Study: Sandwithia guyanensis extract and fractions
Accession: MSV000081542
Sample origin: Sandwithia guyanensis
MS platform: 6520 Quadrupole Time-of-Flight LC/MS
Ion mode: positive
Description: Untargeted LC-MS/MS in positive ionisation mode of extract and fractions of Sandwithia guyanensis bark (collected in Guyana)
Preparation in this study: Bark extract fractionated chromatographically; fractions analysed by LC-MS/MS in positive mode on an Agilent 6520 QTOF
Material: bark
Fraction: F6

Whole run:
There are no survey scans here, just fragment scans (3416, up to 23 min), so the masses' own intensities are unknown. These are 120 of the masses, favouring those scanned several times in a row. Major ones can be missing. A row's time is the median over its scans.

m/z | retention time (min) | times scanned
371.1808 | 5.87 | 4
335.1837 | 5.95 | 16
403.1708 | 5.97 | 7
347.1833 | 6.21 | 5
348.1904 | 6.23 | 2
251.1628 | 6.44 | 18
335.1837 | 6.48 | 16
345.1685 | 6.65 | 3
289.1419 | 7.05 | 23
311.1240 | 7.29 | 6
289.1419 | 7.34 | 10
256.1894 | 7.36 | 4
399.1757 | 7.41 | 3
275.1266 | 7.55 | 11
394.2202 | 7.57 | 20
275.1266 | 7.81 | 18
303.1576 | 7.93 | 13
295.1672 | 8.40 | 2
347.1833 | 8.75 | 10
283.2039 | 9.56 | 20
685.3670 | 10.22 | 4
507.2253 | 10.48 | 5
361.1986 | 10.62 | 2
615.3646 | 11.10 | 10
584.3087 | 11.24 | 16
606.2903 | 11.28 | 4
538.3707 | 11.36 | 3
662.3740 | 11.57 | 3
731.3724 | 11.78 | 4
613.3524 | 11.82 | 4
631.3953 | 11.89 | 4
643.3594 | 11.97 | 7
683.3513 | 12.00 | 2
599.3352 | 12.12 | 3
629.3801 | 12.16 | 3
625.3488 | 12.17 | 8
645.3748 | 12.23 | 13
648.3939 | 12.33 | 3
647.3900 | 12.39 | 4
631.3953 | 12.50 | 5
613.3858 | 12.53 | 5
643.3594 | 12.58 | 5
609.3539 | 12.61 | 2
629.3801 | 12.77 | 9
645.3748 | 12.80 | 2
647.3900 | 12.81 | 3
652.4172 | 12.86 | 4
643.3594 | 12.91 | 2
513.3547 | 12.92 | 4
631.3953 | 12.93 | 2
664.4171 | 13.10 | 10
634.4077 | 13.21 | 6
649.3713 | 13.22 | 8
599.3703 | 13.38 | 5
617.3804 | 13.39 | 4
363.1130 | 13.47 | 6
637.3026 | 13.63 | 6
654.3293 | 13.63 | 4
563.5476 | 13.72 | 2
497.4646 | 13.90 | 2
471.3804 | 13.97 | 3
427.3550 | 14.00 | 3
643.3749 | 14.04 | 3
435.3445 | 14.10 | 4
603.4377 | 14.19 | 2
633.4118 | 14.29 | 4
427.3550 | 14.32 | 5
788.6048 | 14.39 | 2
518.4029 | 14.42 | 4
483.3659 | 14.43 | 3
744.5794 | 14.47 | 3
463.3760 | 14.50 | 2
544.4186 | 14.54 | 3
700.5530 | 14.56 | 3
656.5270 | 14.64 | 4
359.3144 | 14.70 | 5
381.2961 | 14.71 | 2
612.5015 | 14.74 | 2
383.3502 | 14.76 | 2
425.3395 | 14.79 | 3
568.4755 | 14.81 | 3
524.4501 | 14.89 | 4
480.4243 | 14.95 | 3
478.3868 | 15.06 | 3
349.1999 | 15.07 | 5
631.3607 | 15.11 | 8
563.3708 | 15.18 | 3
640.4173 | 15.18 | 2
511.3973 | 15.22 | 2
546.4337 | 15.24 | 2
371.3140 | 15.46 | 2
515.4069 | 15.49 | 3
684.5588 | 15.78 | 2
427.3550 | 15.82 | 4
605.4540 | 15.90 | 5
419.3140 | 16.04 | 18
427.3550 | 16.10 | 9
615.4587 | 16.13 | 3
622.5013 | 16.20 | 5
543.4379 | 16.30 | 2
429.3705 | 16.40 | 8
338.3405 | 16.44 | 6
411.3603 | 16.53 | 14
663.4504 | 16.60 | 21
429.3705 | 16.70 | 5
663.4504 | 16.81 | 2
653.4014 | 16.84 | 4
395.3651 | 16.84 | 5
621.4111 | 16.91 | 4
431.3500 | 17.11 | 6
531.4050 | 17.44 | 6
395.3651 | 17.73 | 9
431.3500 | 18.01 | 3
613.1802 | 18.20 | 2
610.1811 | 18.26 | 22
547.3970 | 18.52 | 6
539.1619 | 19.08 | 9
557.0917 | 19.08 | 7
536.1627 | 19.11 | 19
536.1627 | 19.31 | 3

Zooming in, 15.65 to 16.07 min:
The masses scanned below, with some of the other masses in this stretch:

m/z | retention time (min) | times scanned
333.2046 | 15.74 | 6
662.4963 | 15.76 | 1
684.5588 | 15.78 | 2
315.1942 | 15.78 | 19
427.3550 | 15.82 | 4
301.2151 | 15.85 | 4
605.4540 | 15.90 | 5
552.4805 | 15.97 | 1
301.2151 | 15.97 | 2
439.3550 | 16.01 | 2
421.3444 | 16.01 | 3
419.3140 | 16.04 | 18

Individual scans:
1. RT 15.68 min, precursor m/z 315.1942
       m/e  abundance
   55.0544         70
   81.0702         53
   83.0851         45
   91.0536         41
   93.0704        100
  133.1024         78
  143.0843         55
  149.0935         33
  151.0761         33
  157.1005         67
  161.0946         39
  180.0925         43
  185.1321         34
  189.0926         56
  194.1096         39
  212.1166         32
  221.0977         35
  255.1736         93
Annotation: The ion is C20H27O3+. Estimated probability 0.99.
Peaks:
255.1736: C18H23O+
194.1096: C15H14+•
185.1321: C14H17+
180.0925: C14H12+•
157.1005: C12H13+
151.0761: C9H11O2+
93.0704: C7H9+
91.0536: C7H7+
83.0851: C6H11+
81.0702: C6H9+
55.0544: C4H7+

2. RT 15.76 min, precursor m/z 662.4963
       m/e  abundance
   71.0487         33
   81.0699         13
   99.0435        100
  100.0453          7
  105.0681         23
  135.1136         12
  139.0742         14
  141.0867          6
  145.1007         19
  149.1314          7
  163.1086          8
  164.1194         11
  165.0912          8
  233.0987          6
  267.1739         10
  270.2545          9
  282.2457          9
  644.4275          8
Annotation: Tentative composition C39H68NO7+. Estimated probability 0.54.
Peaks:
267.1739: C19H23O+
165.0912: C10H13O2+
164.1194: C11H16O+•
145.1007: C11H13+
99.0435: C5H7O2+
81.0699: C6H9+
71.0487: C4H7O+

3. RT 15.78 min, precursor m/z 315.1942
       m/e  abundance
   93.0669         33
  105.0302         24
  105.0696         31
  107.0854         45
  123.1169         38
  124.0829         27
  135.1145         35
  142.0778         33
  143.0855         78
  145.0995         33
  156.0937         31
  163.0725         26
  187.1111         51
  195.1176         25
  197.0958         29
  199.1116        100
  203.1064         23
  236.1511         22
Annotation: The ion is C20H27O3+. Estimated probability 0.97.
Ranked candidates for C20H26O3 [M+H]+:
C#CC1(O)CCC2C3CC(O)C4=CC(=O)CCC4C3CCC21C (0.15)
something else (0.85)
Peaks:
203.1064: C13H15O2+
199.1116: C14H15O+
197.0958: C14H13O+
195.1176: C15H15+
187.1111: C13H15O+
156.0937: C12H12+•
143.0855: C11H11+
142.0778: C11H10+•
123.1169: C9H15+
107.0854: C8H11+
105.0696: C8H9+

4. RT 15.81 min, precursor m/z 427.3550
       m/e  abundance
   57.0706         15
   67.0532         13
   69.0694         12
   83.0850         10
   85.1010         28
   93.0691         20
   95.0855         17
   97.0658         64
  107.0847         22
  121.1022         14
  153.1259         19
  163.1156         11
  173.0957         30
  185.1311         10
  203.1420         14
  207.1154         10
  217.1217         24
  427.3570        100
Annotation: The ion is C29H47O2+. Estimated probability 0.95.
Ranked candidates for C29H46O2 [M+H]+:
CC(C)CC(=O)CCC(C)C1CCC2C3C(C)CC4=CC(=O)CCC4(C)C3CCC12C (0.13)
CC1CC2=CC(=O)CCC2(C)C2CCC3(C)C(C(C)CCC4(C)OC4(C)C)CCC3C12 (0.06)
Stigmast-4-ene-3,6-dione, CCC(CCC(C)C1CCC2C3CC(=O)C4=CC(=O)CCC4(C)C3CCC12C)C(C)C (0.05)
CCC(CCC(C)C1CCC2(C)C1CCC1C2CC(=O)C2=CC(=O)CCC21C)C(C)C (0.03)
something else (0.73)
Peaks:
427.3570: precursor
217.1217: C14H17O2+
173.0957: C12H13O+
107.0847: C8H11+
97.0658: C6H9O+
95.0855: C7H11+
93.0691: C7H9+
85.1010: C6H13+
83.0850: C6H11+
69.0694: C5H9+
57.0706: C4H9+

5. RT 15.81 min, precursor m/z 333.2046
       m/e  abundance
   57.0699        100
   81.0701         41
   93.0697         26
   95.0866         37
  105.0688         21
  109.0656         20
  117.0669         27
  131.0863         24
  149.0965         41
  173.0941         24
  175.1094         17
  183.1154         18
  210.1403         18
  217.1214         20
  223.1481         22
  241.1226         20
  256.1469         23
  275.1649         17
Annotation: The ion is C20H29O4+. Estimated probability 0.99.
Peaks:
275.1649: C17H23O3+
256.1469: C17H20O2+•
223.1481: C17H19+
217.1214: C14H17O2+
210.1403: C16H18+•
149.0965: C10H13O+
131.0863: C10H11+
109.0656: C7H9O+
93.0697: C7H9+
81.0701: C6H9+
57.0699: C4H9+

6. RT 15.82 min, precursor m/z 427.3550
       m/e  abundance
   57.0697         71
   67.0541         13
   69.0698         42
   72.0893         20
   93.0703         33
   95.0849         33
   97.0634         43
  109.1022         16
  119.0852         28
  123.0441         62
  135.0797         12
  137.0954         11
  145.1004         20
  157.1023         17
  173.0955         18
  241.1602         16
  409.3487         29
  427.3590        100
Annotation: The ion is C29H47O2+. Estimated probability 0.99.
Ranked candidates for C29H46O2 [M+H]+:
CC(=O)OC1CCC2(C)C(=CC=C3C2CCC2(C)C3CCC2C(C)CCCC(C)C)C1 (0.13)
something else (0.87)
Peaks:
427.3590: precursor
173.0955: C12H13O+
145.1004: C11H13+
137.0954: C9H13O+
135.0797: C9H11O+
123.0441: C7H7O2+
119.0852: C9H11+
109.1022: C8H13+
95.0849: C7H11+
93.0703: C7H9+
69.0698: C5H9+
67.0541: C5H7+
57.0697: C4H9+

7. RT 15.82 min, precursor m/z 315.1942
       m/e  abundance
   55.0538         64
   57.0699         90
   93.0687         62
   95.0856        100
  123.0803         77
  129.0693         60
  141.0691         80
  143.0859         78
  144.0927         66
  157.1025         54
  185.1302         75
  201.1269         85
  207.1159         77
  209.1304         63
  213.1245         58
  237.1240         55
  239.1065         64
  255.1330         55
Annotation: The ion is C20H27O3+. Estimated probability 0.97.
Peaks:
201.1269: C14H17O+
144.0927: C11H12+•
143.0859: C11H11+
141.0691: C11H9+
129.0693: C10H9+
123.0803: C8H11O+
95.0856: C7H11+
57.0699: C4H9+
55.0538: C4H7+

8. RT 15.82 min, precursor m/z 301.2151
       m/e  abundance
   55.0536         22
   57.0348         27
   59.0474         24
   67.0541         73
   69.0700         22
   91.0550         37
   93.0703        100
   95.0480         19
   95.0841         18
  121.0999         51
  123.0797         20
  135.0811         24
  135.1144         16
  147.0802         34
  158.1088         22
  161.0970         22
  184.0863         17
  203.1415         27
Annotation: The ion is C20H29O2+. Estimated probability 0.98.
Peaks:
161.0970: C11H13O+
158.1088: C12H14+•
147.0802: C10H11O+
135.0811: C9H11O+
123.0797: C8H11O+
93.0703: C7H9+
91.0550: C7H7+
69.0700: C5H9+
67.0541: C5H7+
55.0536: C4H7+

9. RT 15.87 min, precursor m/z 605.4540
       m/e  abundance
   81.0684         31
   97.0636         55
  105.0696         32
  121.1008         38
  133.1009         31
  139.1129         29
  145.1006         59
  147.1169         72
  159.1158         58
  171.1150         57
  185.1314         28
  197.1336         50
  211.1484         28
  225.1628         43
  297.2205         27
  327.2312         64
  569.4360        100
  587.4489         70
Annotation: The ion is C40H61O4+. Estimated probability 0.97.
Peaks:
587.4489: C40H59O3+
569.4360: C40H57O2+
327.2312: C22H31O2+
297.2205: C21H29O+
211.1484: C16H19+
147.1169: C11H15+
145.1006: C11H13+
133.1009: C10H13+
105.0696: C8H9+

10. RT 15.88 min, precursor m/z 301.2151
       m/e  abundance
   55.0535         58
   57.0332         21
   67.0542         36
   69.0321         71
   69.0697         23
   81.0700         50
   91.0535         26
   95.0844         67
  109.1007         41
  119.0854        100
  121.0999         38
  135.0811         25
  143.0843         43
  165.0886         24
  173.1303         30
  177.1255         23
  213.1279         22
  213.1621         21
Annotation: The ion is C20H29O2+. Estimated probability 0.99.
Peaks:
213.1279: C15H17O+
135.0811: C9H11O+
119.0854: C9H11+
109.1007: C8H13+
91.0535: C7H7+
81.0700: C6H9+
69.0697: C5H9+
67.0542: C5H7+
57.0332: C3H5O+
55.0535: C4H7+

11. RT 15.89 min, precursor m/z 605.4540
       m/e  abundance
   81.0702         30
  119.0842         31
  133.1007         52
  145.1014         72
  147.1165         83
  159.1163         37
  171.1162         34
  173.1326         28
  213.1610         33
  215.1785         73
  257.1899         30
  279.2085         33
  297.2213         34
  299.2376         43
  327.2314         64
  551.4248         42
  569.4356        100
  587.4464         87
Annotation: The ion is C40H61O4+. Estimated probability 0.96.
Peaks:
587.4464: C40H59O3+
569.4356: C40H57O2+
551.4248: C40H55O+
327.2314: C22H31O2+
299.2376: C21H31O+
297.2213: C21H29O+
257.1899: C18H25O+
173.1326: C13H17+
171.1162: C13H15+
159.1163: C12H15+
147.1165: C11H15+
145.1014: C11H13+
133.1007: C10H13+
81.0702: C6H9+

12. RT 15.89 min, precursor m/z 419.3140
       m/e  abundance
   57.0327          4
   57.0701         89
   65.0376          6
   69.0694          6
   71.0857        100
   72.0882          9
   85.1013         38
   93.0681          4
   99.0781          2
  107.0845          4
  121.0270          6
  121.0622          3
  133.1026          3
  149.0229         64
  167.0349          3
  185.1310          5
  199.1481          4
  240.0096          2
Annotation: Level 2: Diisononyl phthalate | C26H42O4 | [M+H]+ | CC(C)CCCCCCOC(=O)c1ccccc1C(=O)OCCCCCCC(C)C No standard was run, so an isomer is possible.
Peaks:
149.0229: C8H5O3+
85.1013: C6H13+
71.0857: C5H11+
57.0701: C4H9+

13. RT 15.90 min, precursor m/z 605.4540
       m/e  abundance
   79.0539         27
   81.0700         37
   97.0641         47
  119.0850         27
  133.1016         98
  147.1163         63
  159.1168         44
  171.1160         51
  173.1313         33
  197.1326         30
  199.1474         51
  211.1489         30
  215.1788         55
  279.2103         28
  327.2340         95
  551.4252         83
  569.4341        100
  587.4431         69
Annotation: The ion is C40H61O4+. Estimated probability 0.97.
Peaks:
569.4341: C40H57O2+
551.4252: C40H55O+
279.2103: C21H27+
215.1788: C16H23+
211.1489: C16H19+
199.1474: C15H19+
197.1326: C15H17+
171.1160: C13H15+
159.1168: C12H15+
147.1163: C11H15+
133.1016: C10H13+
119.0850: C9H11+
97.0641: C6H9O+
81.0700: C6H9+
79.0539: C6H7+

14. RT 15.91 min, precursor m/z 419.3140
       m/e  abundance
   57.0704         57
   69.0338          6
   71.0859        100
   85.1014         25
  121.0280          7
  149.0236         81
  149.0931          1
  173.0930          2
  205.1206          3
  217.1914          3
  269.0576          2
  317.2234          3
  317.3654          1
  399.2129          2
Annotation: [M+H]+ of Diisononyl phthalate (C26H42O4); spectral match. C(=O)(OCCCCCCC(C)C)c1ccccc1C(=O)OCCCCCCC(C)C Could also be Maxacalcitol (C=C1C(=CC=C2CCCC3(C)C2CCC3C(C)OCCC(C)(C)O)CC(O)CC1O).
Peaks:
149.0236: C8H5O3+
121.0280: C7H5O2+
85.1014: C6H13+
71.0859: C5H11+
57.0704: C4H9+

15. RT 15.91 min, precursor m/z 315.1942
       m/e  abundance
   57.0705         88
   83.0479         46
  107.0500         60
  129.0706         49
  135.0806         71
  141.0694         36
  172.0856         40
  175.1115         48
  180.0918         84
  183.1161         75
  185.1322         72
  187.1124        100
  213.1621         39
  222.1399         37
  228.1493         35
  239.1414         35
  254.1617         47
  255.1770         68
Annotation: The ion is C20H27O3+. Estimated probability 0.99.
Ranked candidates for C20H26O3 [M+H]+:
Gestadienol, CC(=O)C1(O)CCC2C3C=CC4=CC(=O)CCC4C3CCC21C (0.13)
something else (0.87)
Peaks:
222.1399: C17H18+•
187.1124: C13H15O+
185.1322: C14H17+
183.1161: C14H15+
175.1115: C12H15O+
141.0694: C11H9+
135.0806: C9H11O+
129.0706: C10H9+
107.0500: C7H7O+
57.0705: C4H9+

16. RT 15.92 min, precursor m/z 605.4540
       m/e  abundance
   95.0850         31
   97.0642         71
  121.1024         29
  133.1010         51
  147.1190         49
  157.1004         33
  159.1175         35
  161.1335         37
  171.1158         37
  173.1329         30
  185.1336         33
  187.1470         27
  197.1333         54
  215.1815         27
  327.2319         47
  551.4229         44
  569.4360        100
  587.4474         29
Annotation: The ion is C40H61O4+. Estimated probability 0.97.
Peaks:
587.4474: C40H59O3+
569.4360: C40H57O2+
551.4229: C40H55O+
327.2319: C22H31O2+
197.1333: C15H17+
173.1329: C13H17+
161.1335: C12H17+
159.1175: C12H15+
157.1004: C12H13+
133.1010: C10H13+
97.0642: C6H9O+
95.0850: C7H11+

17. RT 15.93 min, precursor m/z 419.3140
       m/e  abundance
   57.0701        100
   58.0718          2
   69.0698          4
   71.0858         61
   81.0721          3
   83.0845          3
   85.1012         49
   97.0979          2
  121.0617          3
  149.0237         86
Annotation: Best formula C26H42O4 as [M+H]+; not identified further.
Peaks:
149.0237: C8H5O3+
85.1012: C6H13+
71.0858: C5H11+
57.0701: C4H9+

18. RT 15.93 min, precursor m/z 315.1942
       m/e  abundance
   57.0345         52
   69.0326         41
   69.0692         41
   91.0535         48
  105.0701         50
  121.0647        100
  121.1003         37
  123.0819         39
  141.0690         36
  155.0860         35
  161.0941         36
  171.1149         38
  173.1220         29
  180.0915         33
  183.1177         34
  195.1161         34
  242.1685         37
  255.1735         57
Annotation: The ion is C20H27O3+. Estimated probability 1.00.
Ranked candidates for C20H26O3 [M+H]+:
4-Oxoretinoic acid, CC(C=CC1=C(C)C(=O)CCC1(C)C)=CC=CC(C)=CC(=O)O (0.17)
C#CC1(O)CCC2C3CCC4=CC(=O)CCC4(O)C3CCC21C (0.11)
Gestadienol, CC(=O)C1(O)CCC2C3C=CC4=CC(=O)CCC4C3CCC21C (0.04)
something else (0.68)
Peaks:
255.1735: C18H23O+
195.1161: C15H15+
183.1177: C14H15+
155.0860: C12H11+
141.0690: C11H9+
121.0647: C8H9O+
105.0701: C8H9+
91.0535: C7H7+
69.0692: C5H9+
69.0326: C4H5O+
57.0345: C3H5O+

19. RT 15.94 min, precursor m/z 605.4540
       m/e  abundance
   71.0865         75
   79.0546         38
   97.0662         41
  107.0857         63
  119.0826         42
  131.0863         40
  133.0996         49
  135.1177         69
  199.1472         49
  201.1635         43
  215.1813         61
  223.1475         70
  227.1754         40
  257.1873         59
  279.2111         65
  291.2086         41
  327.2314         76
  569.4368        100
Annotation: The ion is C40H61O4+. Estimated probability 0.97.
Peaks:
569.4368: C40H57O2+
327.2314: C22H31O2+
279.2111: C21H27+
223.1475: C17H19+
201.1635: C15H21+
199.1472: C15H19+
135.1177: C10H15+
131.0863: C10H11+
107.0857: C8H11+
79.0546: C6H7+
71.0865: C5H11+

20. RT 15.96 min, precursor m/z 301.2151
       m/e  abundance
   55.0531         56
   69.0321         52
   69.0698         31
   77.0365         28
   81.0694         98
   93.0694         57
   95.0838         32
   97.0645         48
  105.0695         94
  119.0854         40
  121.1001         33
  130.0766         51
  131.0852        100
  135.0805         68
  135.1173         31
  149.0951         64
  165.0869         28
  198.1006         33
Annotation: The ion is C20H29O2+. Estimated probability 1.00.
Peaks:
135.1173: C10H15+
135.0805: C9H11O+
131.0852: C10H11+
119.0854: C9H11+
105.0695: C8H9+
97.0645: C6H9O+
93.0694: C7H9+
81.0694: C6H9+
69.0698: C5H9+

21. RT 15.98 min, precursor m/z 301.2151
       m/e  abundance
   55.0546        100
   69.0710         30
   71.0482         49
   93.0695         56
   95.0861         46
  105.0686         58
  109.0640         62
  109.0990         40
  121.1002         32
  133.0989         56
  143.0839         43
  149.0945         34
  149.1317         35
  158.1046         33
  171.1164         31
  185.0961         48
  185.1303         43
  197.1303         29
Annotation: The ion is C20H29O2+.

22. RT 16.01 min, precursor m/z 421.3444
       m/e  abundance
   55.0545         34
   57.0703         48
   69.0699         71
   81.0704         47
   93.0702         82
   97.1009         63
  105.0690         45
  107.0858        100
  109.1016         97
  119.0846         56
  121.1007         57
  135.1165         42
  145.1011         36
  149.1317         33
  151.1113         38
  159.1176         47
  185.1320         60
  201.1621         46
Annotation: The ion is C30H45O+. Estimated probability 0.94.
Peaks:
185.1320: C14H17+
159.1176: C12H15+
151.1113: C10H15O+
149.1317: C11H17+
145.1011: C11H13+
135.1165: C10H15+
109.1016: C8H13+
107.0858: C8H11+
105.0690: C8H9+
97.1009: C7H13+
93.0702: C7H9+
81.0704: C6H9+
69.0699: C5H9+
57.0703: C4H9+
55.0545: C4H7+

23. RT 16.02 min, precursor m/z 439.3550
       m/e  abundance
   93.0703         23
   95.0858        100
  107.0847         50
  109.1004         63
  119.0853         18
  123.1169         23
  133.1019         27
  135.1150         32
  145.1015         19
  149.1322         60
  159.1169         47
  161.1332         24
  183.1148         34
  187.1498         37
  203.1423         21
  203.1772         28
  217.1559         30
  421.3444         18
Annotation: The ion is C30H47O2+. Estimated probability 1.00.
Peaks:
203.1423: C14H19O+
161.1332: C12H17+
159.1169: C12H15+
149.1322: C11H17+
145.1015: C11H13+
133.1019: C10H13+
123.1169: C9H15+
119.0853: C9H11+
109.1004: C8H13+
107.0847: C8H11+
95.0858: C7H11+
93.0703: C7H9+

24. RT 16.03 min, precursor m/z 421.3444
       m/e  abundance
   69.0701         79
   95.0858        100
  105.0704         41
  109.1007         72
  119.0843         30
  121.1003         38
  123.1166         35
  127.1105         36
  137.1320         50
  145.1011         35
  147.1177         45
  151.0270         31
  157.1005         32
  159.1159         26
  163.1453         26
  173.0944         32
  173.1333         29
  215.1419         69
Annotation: The ion is C30H45O+. Estimated probability 0.97.
Peaks:
173.1333: C13H17+
157.1005: C12H13+
147.1177: C11H15+
145.1011: C11H13+
137.1320: C10H17+
123.1166: C9H15+
109.1007: C8H13+
105.0704: C8H9+
95.0858: C7H11+
69.0701: C5H9+

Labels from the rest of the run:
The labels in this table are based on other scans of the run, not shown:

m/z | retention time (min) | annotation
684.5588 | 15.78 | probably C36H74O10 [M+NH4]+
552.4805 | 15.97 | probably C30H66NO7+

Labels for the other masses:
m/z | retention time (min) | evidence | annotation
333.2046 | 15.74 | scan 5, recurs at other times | C20H29O4+ (perhaps background, or a peak's tail)
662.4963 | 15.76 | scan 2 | tentatively C39H68NO7+
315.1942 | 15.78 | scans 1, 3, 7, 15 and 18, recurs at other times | C20H27O3+ (perhaps background, or a peak's tail)
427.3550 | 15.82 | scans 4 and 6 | C29H47O2+
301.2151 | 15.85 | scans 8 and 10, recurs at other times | C20H29O2+ (perhaps background, or a peak's tail)
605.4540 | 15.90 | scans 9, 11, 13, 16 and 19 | C40H61O4+
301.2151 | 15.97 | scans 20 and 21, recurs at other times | C20H29O2+ (perhaps background, or a peak's tail)
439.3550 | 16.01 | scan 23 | C30H47O2+
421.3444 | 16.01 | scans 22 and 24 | C30H45O+
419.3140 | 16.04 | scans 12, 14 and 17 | putatively Diisononyl phthalate or an isomer, C26H42O4 [M+H]+, usually a lab contaminant